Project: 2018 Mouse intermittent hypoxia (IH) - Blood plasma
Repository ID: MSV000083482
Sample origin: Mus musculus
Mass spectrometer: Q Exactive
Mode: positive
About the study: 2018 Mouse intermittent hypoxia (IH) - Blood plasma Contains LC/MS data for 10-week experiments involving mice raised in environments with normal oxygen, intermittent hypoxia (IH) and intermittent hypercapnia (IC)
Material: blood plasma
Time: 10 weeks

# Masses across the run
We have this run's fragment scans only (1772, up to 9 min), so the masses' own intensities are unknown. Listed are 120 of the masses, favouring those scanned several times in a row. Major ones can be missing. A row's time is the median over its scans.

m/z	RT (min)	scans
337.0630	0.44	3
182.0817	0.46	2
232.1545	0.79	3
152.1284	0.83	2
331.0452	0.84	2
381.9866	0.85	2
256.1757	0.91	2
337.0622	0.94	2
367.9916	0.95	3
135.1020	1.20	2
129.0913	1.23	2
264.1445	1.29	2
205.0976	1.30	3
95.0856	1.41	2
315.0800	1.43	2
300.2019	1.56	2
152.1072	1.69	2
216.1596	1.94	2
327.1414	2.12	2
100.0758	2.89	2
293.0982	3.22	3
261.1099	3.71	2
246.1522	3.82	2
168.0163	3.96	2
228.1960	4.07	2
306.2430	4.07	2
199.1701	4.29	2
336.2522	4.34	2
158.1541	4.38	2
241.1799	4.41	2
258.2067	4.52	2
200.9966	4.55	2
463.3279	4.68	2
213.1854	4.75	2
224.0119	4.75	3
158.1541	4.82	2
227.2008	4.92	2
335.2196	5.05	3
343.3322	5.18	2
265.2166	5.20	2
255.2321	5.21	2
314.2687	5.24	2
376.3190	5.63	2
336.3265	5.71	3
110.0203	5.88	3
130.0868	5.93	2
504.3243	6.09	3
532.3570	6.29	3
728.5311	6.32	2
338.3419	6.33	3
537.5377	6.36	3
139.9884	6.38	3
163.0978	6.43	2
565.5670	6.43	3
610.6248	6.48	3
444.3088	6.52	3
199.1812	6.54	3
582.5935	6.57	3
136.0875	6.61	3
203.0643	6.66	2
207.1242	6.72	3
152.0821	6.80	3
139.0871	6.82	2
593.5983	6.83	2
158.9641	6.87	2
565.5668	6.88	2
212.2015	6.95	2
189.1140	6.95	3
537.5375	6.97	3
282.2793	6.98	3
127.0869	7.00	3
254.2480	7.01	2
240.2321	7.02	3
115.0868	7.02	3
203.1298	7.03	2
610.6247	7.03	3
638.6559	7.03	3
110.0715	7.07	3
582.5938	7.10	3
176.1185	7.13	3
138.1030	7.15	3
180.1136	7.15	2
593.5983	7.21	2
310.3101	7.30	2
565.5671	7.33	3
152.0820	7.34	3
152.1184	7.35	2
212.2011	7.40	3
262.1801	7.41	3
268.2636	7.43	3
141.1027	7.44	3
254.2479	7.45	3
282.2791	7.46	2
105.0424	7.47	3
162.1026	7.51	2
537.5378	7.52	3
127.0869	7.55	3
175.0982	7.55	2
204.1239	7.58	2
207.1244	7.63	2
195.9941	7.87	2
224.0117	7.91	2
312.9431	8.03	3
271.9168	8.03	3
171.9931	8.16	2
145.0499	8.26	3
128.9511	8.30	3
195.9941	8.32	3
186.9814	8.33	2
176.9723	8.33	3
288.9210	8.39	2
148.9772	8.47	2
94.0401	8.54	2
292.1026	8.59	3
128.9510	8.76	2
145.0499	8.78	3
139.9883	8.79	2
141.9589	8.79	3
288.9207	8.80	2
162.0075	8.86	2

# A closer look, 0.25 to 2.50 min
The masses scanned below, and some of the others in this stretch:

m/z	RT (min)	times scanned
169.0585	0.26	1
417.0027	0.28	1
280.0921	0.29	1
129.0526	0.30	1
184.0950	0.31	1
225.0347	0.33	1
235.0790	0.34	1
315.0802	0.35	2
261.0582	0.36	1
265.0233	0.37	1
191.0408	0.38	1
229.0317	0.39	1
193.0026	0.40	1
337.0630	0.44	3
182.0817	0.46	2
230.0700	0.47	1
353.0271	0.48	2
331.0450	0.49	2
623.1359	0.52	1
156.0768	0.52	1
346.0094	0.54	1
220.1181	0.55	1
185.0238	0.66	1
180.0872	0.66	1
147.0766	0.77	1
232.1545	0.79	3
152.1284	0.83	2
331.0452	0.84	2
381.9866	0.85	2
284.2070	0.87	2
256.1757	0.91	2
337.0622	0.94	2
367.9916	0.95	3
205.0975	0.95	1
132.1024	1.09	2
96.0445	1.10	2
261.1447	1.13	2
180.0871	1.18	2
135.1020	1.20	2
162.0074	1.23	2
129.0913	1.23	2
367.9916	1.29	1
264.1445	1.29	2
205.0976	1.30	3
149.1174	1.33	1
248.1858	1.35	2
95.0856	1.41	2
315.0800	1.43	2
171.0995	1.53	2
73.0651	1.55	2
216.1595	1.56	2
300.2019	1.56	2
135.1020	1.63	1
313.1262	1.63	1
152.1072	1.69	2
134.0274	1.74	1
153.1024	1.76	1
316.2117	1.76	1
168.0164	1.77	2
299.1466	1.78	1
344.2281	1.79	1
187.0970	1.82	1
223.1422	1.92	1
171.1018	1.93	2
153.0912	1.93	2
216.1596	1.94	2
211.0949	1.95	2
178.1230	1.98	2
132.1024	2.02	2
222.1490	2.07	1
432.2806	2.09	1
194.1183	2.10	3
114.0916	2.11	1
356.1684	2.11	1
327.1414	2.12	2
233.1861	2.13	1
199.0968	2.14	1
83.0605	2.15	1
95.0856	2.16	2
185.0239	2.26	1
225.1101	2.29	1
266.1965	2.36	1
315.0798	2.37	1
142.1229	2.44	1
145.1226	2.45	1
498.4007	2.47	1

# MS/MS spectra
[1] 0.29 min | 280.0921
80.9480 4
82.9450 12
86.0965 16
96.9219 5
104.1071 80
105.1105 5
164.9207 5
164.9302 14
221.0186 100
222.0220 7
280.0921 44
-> [M+Na]+ of C8H20NO6P, probably Glycero-3-phosphocholine, C[N+](C)(C)CCOP(=O)([O-])OCC(O)CO. (p = 0.79). Class: Glycerophospholipids. This scan alone may not settle the call.
Ranked candidates for C8H20NO6P [M+Na]+: Glycero-3-phosphocholine, C[N+](C)(C)CCOP(=O)([O-])OCC(O)CO 79%; beta-glycerylphosphocholine, C[N+](C)(C)CCOP(=O)([O-])OC(CO)CO 3%; other 18%
Peak formulas, by exact mass: 280.0921 C8H20NNaO6P+ precursor; 221.0186 C5H11NaO6P+ (piece *CCOP(=O)([O-])OCC(O)CO); 104.1071 C5H14NO+ choline; 86.0965 C5H12N+ loss of C3H8NaO6P

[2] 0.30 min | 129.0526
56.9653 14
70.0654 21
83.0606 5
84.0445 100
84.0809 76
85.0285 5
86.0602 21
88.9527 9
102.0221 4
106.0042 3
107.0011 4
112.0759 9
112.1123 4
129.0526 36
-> Low-mass fragments fit 84.0445 C4H6NO+, 83.0606 C4H7N2+.

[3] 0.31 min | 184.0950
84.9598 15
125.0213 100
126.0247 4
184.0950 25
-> Best ion formula, uncertain: C7H15NNaO3+. (p = 0.68).
Peak formulas, by exact mass: 184.0950 C7H15NNaO3+ precursor; 125.0213 C4H6NaO3+ loss of C3H9N

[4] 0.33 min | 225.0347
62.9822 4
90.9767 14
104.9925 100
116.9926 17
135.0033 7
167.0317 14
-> Candidate ion formulas, none certain: C7H14O4PS+ 0.37.

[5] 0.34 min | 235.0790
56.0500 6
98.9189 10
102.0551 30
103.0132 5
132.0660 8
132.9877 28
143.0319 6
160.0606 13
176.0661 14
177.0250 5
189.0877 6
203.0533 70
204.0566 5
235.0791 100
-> C7H16NaO7+; most likely C7H16O7 as [M+Na]+. No structure assigned.

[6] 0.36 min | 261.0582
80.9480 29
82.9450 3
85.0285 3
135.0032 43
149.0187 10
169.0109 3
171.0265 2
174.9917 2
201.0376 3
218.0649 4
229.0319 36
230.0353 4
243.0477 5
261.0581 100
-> C8H14NaO8+; most likely C8H14O8 as [M+Na]+. No structure assigned.

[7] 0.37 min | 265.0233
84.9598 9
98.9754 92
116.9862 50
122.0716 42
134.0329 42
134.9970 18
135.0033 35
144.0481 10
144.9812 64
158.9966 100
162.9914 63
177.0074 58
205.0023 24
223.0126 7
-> Reads as calcium adduct ion (CaC7H13O8+). (p = 0.92)

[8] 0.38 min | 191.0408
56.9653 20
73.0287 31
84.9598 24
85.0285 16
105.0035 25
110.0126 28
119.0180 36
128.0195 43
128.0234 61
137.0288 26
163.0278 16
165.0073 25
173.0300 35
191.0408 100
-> Losses from the precursor: H2O to 173.0300.

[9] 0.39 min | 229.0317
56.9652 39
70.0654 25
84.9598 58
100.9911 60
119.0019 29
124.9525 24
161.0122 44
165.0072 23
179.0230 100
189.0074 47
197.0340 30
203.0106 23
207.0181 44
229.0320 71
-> Not annotated.

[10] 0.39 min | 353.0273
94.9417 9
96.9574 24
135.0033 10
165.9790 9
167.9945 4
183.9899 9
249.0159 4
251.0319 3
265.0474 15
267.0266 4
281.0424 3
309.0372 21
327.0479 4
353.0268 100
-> Likely metal adduct ion. (p = 0.56)

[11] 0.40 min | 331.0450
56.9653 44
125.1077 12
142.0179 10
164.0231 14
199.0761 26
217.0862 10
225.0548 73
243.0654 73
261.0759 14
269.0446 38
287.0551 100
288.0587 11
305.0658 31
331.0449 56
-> Losses from the precursor: CO2 to 287.0551. Candidate ion formulas, none certain: C16H11O8+ 0.83. If C16H11O8+: fragment formulas: 287.0551 C15H11O6+, 269.0446 C15H9O5+, 243.0654 C14H11O4+, 225.0548 C14H9O3+, 199.0761 C13H11O2+.

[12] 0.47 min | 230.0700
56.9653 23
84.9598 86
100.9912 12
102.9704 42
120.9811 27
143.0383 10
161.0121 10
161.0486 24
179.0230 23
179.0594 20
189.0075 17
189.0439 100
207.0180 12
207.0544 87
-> Reads as calcium adduct ion (CaC8H16NO4+). (p = 0.73)

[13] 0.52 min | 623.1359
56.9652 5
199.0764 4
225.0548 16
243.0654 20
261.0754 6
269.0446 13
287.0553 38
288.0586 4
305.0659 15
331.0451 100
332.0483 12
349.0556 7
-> Candidate ion formulas, none certain: C26H27N2O16+ 0.33.

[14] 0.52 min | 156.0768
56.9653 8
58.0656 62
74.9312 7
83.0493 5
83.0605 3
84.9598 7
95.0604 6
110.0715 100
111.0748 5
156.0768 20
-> [M+H]+ of C6H9N3O2, probably histidine, NC(Cc1c[nH]cn1)C(=O)O. (p = 0.87). Class: Carboxylic acids and derivatives.
Ranked candidates for C6H9N3O2 [M+H]+: histidine, NC(Cc1c[nH]cn1)C(=O)O 87%; other 13%
Peak formulas, by exact mass: 156.0768 C6H10N3O2+ precursor; 110.0715 C5H8N3+ histidine immonium; 95.0604 C5H7N2+ loss of CH3NO2; 83.0493 C5H7O+ loss of CH3N3O; 58.0656 C3H8N+ loss of C3H2N2O2

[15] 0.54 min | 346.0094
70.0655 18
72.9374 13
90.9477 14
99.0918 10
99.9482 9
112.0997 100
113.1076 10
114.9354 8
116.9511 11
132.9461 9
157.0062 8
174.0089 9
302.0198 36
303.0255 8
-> Reads as iron adduct ion (FeC10H14N2O8+). (p = 0.67)

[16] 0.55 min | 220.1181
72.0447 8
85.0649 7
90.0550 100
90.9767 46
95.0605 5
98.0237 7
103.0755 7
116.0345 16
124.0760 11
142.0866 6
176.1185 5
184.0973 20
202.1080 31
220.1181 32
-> [M+H]+ of C9H17NO5, probably pantothenic acid, CC(C)(CO)C(O)C(=O)NCCC(=O)O. (p = 0.84).
Ranked candidates for C9H17NO5 [M+H]+: pantothenic acid, CC(C)(CO)C(O)C(=O)NCCC(=O)O 84%; other 16%
Peak formulas, by exact mass: 220.1181 C9H18NO5+ precursor; 202.1080 C9H16NO4+ loss of H2O; 184.0973 C9H14NO3+ loss of 2 H2O; 142.0866 C7H12NO2+ loss of C2H6O3; 124.0760 C7H10NO+; 116.0345 C4H6NO3+ (piece *C(=O)NCCC(=O)O); 103.0755 C5H11O2+ (piece *C(O)C(C)(C)CO); 98.0237 C4H4NO2+; 90.0550 C3H8NO2+ loss of C6H10O3; 85.0649 C5H9O+ loss of C4H9NO4; 72.0447 C3H6NO+ loss of C6H12O4

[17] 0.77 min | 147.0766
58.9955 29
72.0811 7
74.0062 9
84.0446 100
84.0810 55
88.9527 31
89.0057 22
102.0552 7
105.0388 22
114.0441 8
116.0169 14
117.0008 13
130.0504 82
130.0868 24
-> C5H11N2O3+; most likely C5H10N2O3 as [M+H]+. No structure assigned.

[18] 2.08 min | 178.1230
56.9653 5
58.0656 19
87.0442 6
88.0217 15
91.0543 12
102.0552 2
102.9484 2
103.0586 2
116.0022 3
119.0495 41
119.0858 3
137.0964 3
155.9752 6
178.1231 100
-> The ion is C11H16NO+. This scan alone may not settle the call. (p = 0.98).
Ranked candidates for C11H16NO [M]+: trimethyl(phenacyl)azanium, C[N+](C)(C)CC(=O)c1ccccc1 36%; (2-formylphenyl)methyl-trimethylazanium, C[N+](C)(C)Cc1ccccc1C=O 13%; (3-formylphenyl)methyl-trimethylazanium, C[N+](C)(C)Cc1cccc(C=O)c1 9%; (4-formylphenyl)methyl-trimethylazanium, C[N+](C)(C)Cc1ccc(C=O)cc1 3%; other 39%
Peak formulas, by exact mass: 178.1231 C11H16NO+ precursor; 137.0964 C9H13O+ loss of C2H3N; 119.0858 C9H11+ loss of C2H5NO; 119.0495 C8H7O+ loss of C3H9N; 91.0543 C7H7+ loss of C4H9NO; 58.0656 C3H8N+ loss of C8H8O

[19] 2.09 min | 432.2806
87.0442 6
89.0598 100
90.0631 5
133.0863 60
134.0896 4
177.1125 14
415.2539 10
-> [M+NH4]+ of C18H38O10, probably Nonaethylene glycol, OCCOCCOCCOCCOCCOCCOCCOCCOCCO. (p = 0.88). Class: Organooxygen compounds.
Ranked candidates for C18H38O10 [M+NH4]+: Nonaethylene glycol, OCCOCCOCCOCCOCCOCCOCCOCCOCCO 88%; other 12%
Peak formulas, by exact mass: 415.2539 C18H39O10+ loss of NH3; 177.1125 C8H17O4+ (piece *CCOCCOCCOCCO); 133.0863 C6H13O3+ (piece *CCOCCOCCO); 89.0598 C4H9O2+ (piece *CCOCCO); 87.0442 C4H7O2+

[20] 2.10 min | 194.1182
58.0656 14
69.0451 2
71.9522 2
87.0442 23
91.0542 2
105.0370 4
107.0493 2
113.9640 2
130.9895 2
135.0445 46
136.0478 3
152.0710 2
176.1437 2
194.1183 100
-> C11H16NO2+; most likely C11H15NO2 as [M+H]+. No structure assigned. (p = 0.79).
Peak formulas, by exact mass: 194.1183 C11H16NO2+ precursor; 135.0445 C8H7O2+ loss of C3H9N; 91.0542 C7H7+ loss of C4H9NO2; 87.0442 C4H7O2+ loss of C7H9N; 58.0656 C3H8N+ loss of C8H8O2

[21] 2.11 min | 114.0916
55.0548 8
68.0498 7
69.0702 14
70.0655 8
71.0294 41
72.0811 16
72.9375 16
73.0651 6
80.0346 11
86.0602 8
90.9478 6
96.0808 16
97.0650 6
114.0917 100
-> C6H12NO+; most likely C6H11NO as [M+H]+. No structure assigned. (p = 0.75).
Peak formulas, by exact mass: 114.0917 C6H12NO+ precursor; 97.0650 C6H9O+ loss of NH3; 96.0808 C6H10N+ loss of H2O; 86.0602 C4H8NO+ loss of C2H4; 73.0651 C4H9O+ loss of C2H3N; 72.0811 C4H10N+ loss of C2H2O; 70.0655 C4H8N+ loss of C2H4O; 69.0702 C5H9+ loss of CH3NO; 68.0498 C4H6N+ loss of C2H6O; 55.0548 C4H7+ loss of C2H5NO

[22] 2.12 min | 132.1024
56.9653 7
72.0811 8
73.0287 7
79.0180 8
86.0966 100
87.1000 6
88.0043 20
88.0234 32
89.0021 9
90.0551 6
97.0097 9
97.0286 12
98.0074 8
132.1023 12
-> Tentatively Leucine, CC(C)CC(N)C(=O)O or a related isomer (C6H13NO2, [M+H]+). (p = 0.65). Class: Carboxylic acids and derivatives.
Peak formulas, by exact mass: 132.1023 C6H14NO2+ precursor; 90.0551 C3H8NO2+ loss of C3H6; 86.0966 C5H12N+ loss of CH2O2; 73.0287 C3H5O2+ loss of C3H9N; 72.0811 C4H10N+ loss of C2H4O2

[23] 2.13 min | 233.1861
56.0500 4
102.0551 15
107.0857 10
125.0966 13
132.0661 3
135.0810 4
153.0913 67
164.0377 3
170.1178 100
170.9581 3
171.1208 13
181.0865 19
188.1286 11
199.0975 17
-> Best ion formula, uncertain: C11H25N2O3+. This ion alone may not settle the call. (p = 0.72).
Peak formulas, by exact mass: 188.1286 C9H18NO3+ loss of C2H7N; 170.1178 C9H16NO2+; 125.0966 C8H13O+; 107.0857 C8H11+; 102.0551 C4H8NO2+ loss of C7H17NO; 56.0500 C3H6N+ loss of C8H19NO3

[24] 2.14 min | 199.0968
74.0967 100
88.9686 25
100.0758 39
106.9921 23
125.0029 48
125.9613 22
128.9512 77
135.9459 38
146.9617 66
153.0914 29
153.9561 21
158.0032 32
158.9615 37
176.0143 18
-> Best ion formula, uncertain: C10H15O4+. Some main peaks are unassigned, so the spectrum may be mixed.

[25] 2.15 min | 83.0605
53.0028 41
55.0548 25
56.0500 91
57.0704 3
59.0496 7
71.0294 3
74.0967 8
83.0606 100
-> C4H7N2+; most likely C4H6N2 as [M+H]+. No structure assigned. (p = 0.89).
Ranked candidates for C4H6N2 [M+H]+: Fomepizole, Cc1cn[nH]c1 42%; 4-methylimidazole, Cc1cnc[nH]1 8%; other 50%
Peak formulas, by exact mass: 83.0606 C4H7N2+ precursor; 56.0500 C3H6N+ loss of HCN

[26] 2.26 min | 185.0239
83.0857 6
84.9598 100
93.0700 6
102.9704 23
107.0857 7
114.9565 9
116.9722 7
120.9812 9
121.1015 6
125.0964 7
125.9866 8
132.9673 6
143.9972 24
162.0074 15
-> Likely inorganic or metal-containing ion. This scan alone may not settle the call. (p = 0.78)

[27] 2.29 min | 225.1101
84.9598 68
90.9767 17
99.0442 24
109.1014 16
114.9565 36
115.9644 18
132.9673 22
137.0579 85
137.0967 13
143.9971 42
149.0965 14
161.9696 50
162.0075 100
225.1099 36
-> Best ion formula, uncertain: C10H18NaO4+. This spectrum alone may not be enough to confirm it. Some main peaks are unassigned, so the spectrum may be mixed.

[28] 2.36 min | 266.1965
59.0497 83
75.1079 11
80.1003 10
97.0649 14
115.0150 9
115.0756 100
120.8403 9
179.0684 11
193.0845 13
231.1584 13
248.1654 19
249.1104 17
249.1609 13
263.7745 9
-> Best ion formula, uncertain: C12H28NO5+. This scan alone may not settle the call. (p = 0.77).
Peak formulas, by exact mass: 115.0756 C6H11O2+; 97.0649 C6H9O+; 59.0497 C3H7O+

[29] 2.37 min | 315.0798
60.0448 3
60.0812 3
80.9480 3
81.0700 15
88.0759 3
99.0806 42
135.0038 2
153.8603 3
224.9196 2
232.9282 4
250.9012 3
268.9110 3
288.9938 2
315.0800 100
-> [M+Na]+ of C10H16N2O8, probably EDTA, O=C(O)CN(CCN(CC(=O)O)CC(=O)O)CC(=O)O. (p = 0.81). Class: Carboxylic acids and derivatives. This scan alone may not settle the call.
Ranked candidates for C10H16N2O8 [M+Na]+: EDTA, O=C(O)CN(CCN(CC(=O)O)CC(=O)O)CC(=O)O 81%; O=CC(O)N(CCN(CC(=O)O)CC(=O)O)CC(=O)O 4%; other 15%
Peak formulas, by exact mass: 315.0800 C10H16N2NaO8+ precursor; 135.0038 C2H3N2O5+ loss of C8H13NaO3; 99.0806 C6H11O+; 88.0759 C4H10NO+; 81.0700 C6H9+; 60.0812 C3H10N+; 60.0448 C2H6NO+

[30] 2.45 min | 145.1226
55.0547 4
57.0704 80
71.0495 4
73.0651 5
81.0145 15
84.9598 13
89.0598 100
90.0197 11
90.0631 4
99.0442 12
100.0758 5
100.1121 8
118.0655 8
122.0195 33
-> C8H17O2+; most likely C8H16O2 as [M+H]+. No structure assigned. (p = 0.86).
Peak formulas, by exact mass: 73.0651 C4H9O+ loss of C4H8O; 71.0495 C4H7O+ loss of C4H10O; 57.0704 C4H9+ loss of C4H8O2

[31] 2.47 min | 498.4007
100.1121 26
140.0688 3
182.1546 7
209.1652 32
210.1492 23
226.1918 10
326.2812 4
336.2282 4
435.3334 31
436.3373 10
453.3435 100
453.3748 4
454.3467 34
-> Best ion formula, uncertain: C25H56NO8+. This spectrum alone may not be enough to confirm it. (p = 0.69).
Peak formulas, by exact mass: 453.3435 C23H49O8+ loss of C2H7N; 435.3334 C23H47O7+; 210.1492 C12H20NO2+; 182.1546 C11H20NO+

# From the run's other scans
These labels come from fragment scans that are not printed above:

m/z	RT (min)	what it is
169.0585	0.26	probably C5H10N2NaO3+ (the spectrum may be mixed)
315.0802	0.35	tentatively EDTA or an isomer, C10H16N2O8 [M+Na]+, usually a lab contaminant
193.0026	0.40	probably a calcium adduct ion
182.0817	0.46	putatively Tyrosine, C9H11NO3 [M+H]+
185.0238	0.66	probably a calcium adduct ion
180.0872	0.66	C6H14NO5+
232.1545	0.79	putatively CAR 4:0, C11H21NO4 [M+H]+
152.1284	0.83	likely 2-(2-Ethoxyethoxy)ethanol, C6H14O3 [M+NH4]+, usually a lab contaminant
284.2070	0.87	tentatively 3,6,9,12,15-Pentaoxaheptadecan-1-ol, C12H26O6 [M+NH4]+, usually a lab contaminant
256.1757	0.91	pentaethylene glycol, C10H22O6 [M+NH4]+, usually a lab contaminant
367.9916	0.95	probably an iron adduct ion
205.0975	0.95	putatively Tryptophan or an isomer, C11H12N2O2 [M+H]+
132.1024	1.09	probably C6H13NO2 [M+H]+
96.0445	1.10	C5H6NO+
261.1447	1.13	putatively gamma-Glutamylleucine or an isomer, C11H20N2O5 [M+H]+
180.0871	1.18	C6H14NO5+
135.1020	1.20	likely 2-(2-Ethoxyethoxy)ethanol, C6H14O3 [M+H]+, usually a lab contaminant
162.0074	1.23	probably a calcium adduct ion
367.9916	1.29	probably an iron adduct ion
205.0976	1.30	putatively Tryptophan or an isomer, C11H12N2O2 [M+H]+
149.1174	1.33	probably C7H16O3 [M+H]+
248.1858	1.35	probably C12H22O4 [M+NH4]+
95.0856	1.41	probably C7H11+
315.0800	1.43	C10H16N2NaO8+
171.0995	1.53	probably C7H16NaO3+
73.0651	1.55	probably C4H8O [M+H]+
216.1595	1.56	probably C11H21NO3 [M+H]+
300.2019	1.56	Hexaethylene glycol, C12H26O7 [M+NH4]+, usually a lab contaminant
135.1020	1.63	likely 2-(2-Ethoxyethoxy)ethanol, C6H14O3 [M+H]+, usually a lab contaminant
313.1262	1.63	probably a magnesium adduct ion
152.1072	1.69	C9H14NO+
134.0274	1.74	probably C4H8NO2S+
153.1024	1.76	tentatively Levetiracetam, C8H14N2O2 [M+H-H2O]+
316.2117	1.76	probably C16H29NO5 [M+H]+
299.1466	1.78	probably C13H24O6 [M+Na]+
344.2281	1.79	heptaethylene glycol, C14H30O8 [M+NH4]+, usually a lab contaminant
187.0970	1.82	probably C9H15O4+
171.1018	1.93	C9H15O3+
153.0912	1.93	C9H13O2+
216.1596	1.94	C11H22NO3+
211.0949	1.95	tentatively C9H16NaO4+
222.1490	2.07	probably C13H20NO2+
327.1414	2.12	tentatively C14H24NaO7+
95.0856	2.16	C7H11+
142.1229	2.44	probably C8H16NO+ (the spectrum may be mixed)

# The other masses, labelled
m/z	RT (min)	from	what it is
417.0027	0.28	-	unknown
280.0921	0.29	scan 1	likely Glycero-3-phosphocholine, C8H20NO6P [M+Na]+
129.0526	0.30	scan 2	unknown
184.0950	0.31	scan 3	tentatively C7H15NNaO3+
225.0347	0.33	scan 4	unknown
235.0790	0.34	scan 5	probably C7H16O7 [M+Na]+
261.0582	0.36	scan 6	probably C8H14O8 [M+Na]+
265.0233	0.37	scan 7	probably a calcium adduct ion
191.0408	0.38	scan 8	unknown
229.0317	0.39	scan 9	unknown
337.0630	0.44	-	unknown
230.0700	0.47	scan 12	probably a calcium adduct ion
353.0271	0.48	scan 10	probably a metal adduct ion
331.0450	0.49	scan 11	unknown
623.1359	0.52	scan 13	unknown
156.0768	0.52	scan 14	likely histidine, C6H9N3O2 [M+H]+
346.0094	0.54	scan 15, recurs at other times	probably an iron adduct ion (perhaps background, or a peak's tail)
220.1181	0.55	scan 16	likely pantothenic acid, C9H17NO5 [M+H]+
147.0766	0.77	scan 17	probably C5H10N2O3 [M+H]+
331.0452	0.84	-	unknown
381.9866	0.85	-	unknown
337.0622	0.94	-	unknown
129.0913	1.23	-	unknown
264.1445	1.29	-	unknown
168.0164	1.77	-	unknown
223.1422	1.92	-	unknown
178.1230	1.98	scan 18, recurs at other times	probably C11H16NO+ (perhaps background, or a peak's tail)
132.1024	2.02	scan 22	tentatively Leucine or an isomer, C6H13NO2 [M+H]+
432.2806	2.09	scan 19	likely Nonaethylene glycol, C18H38O10 [M+NH4]+, usually a lab contaminant
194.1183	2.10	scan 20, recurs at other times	probably C11H15NO2 [M+H]+ (perhaps background, or a peak's tail)
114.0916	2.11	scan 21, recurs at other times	probably C6H11NO [M+H]+ (perhaps background, or a peak's tail)
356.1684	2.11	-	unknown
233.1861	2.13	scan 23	tentatively C11H25N2O3+
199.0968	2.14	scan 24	tentatively C10H15O4+ (the spectrum may be mixed)
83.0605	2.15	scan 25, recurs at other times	probably C4H6N2 [M+H]+ (perhaps background, or a peak's tail)
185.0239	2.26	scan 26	probably an inorganic or metal-containing ion
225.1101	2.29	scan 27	tentatively C10H18NaO4+ (the spectrum may be mixed)
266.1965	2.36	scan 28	tentatively C12H28NO5+
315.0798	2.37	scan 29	likely EDTA, C10H16N2O8 [M+Na]+, usually a lab contaminant
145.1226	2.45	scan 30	probably C8H16O2 [M+H]+
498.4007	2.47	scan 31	tentatively C25H56NO8+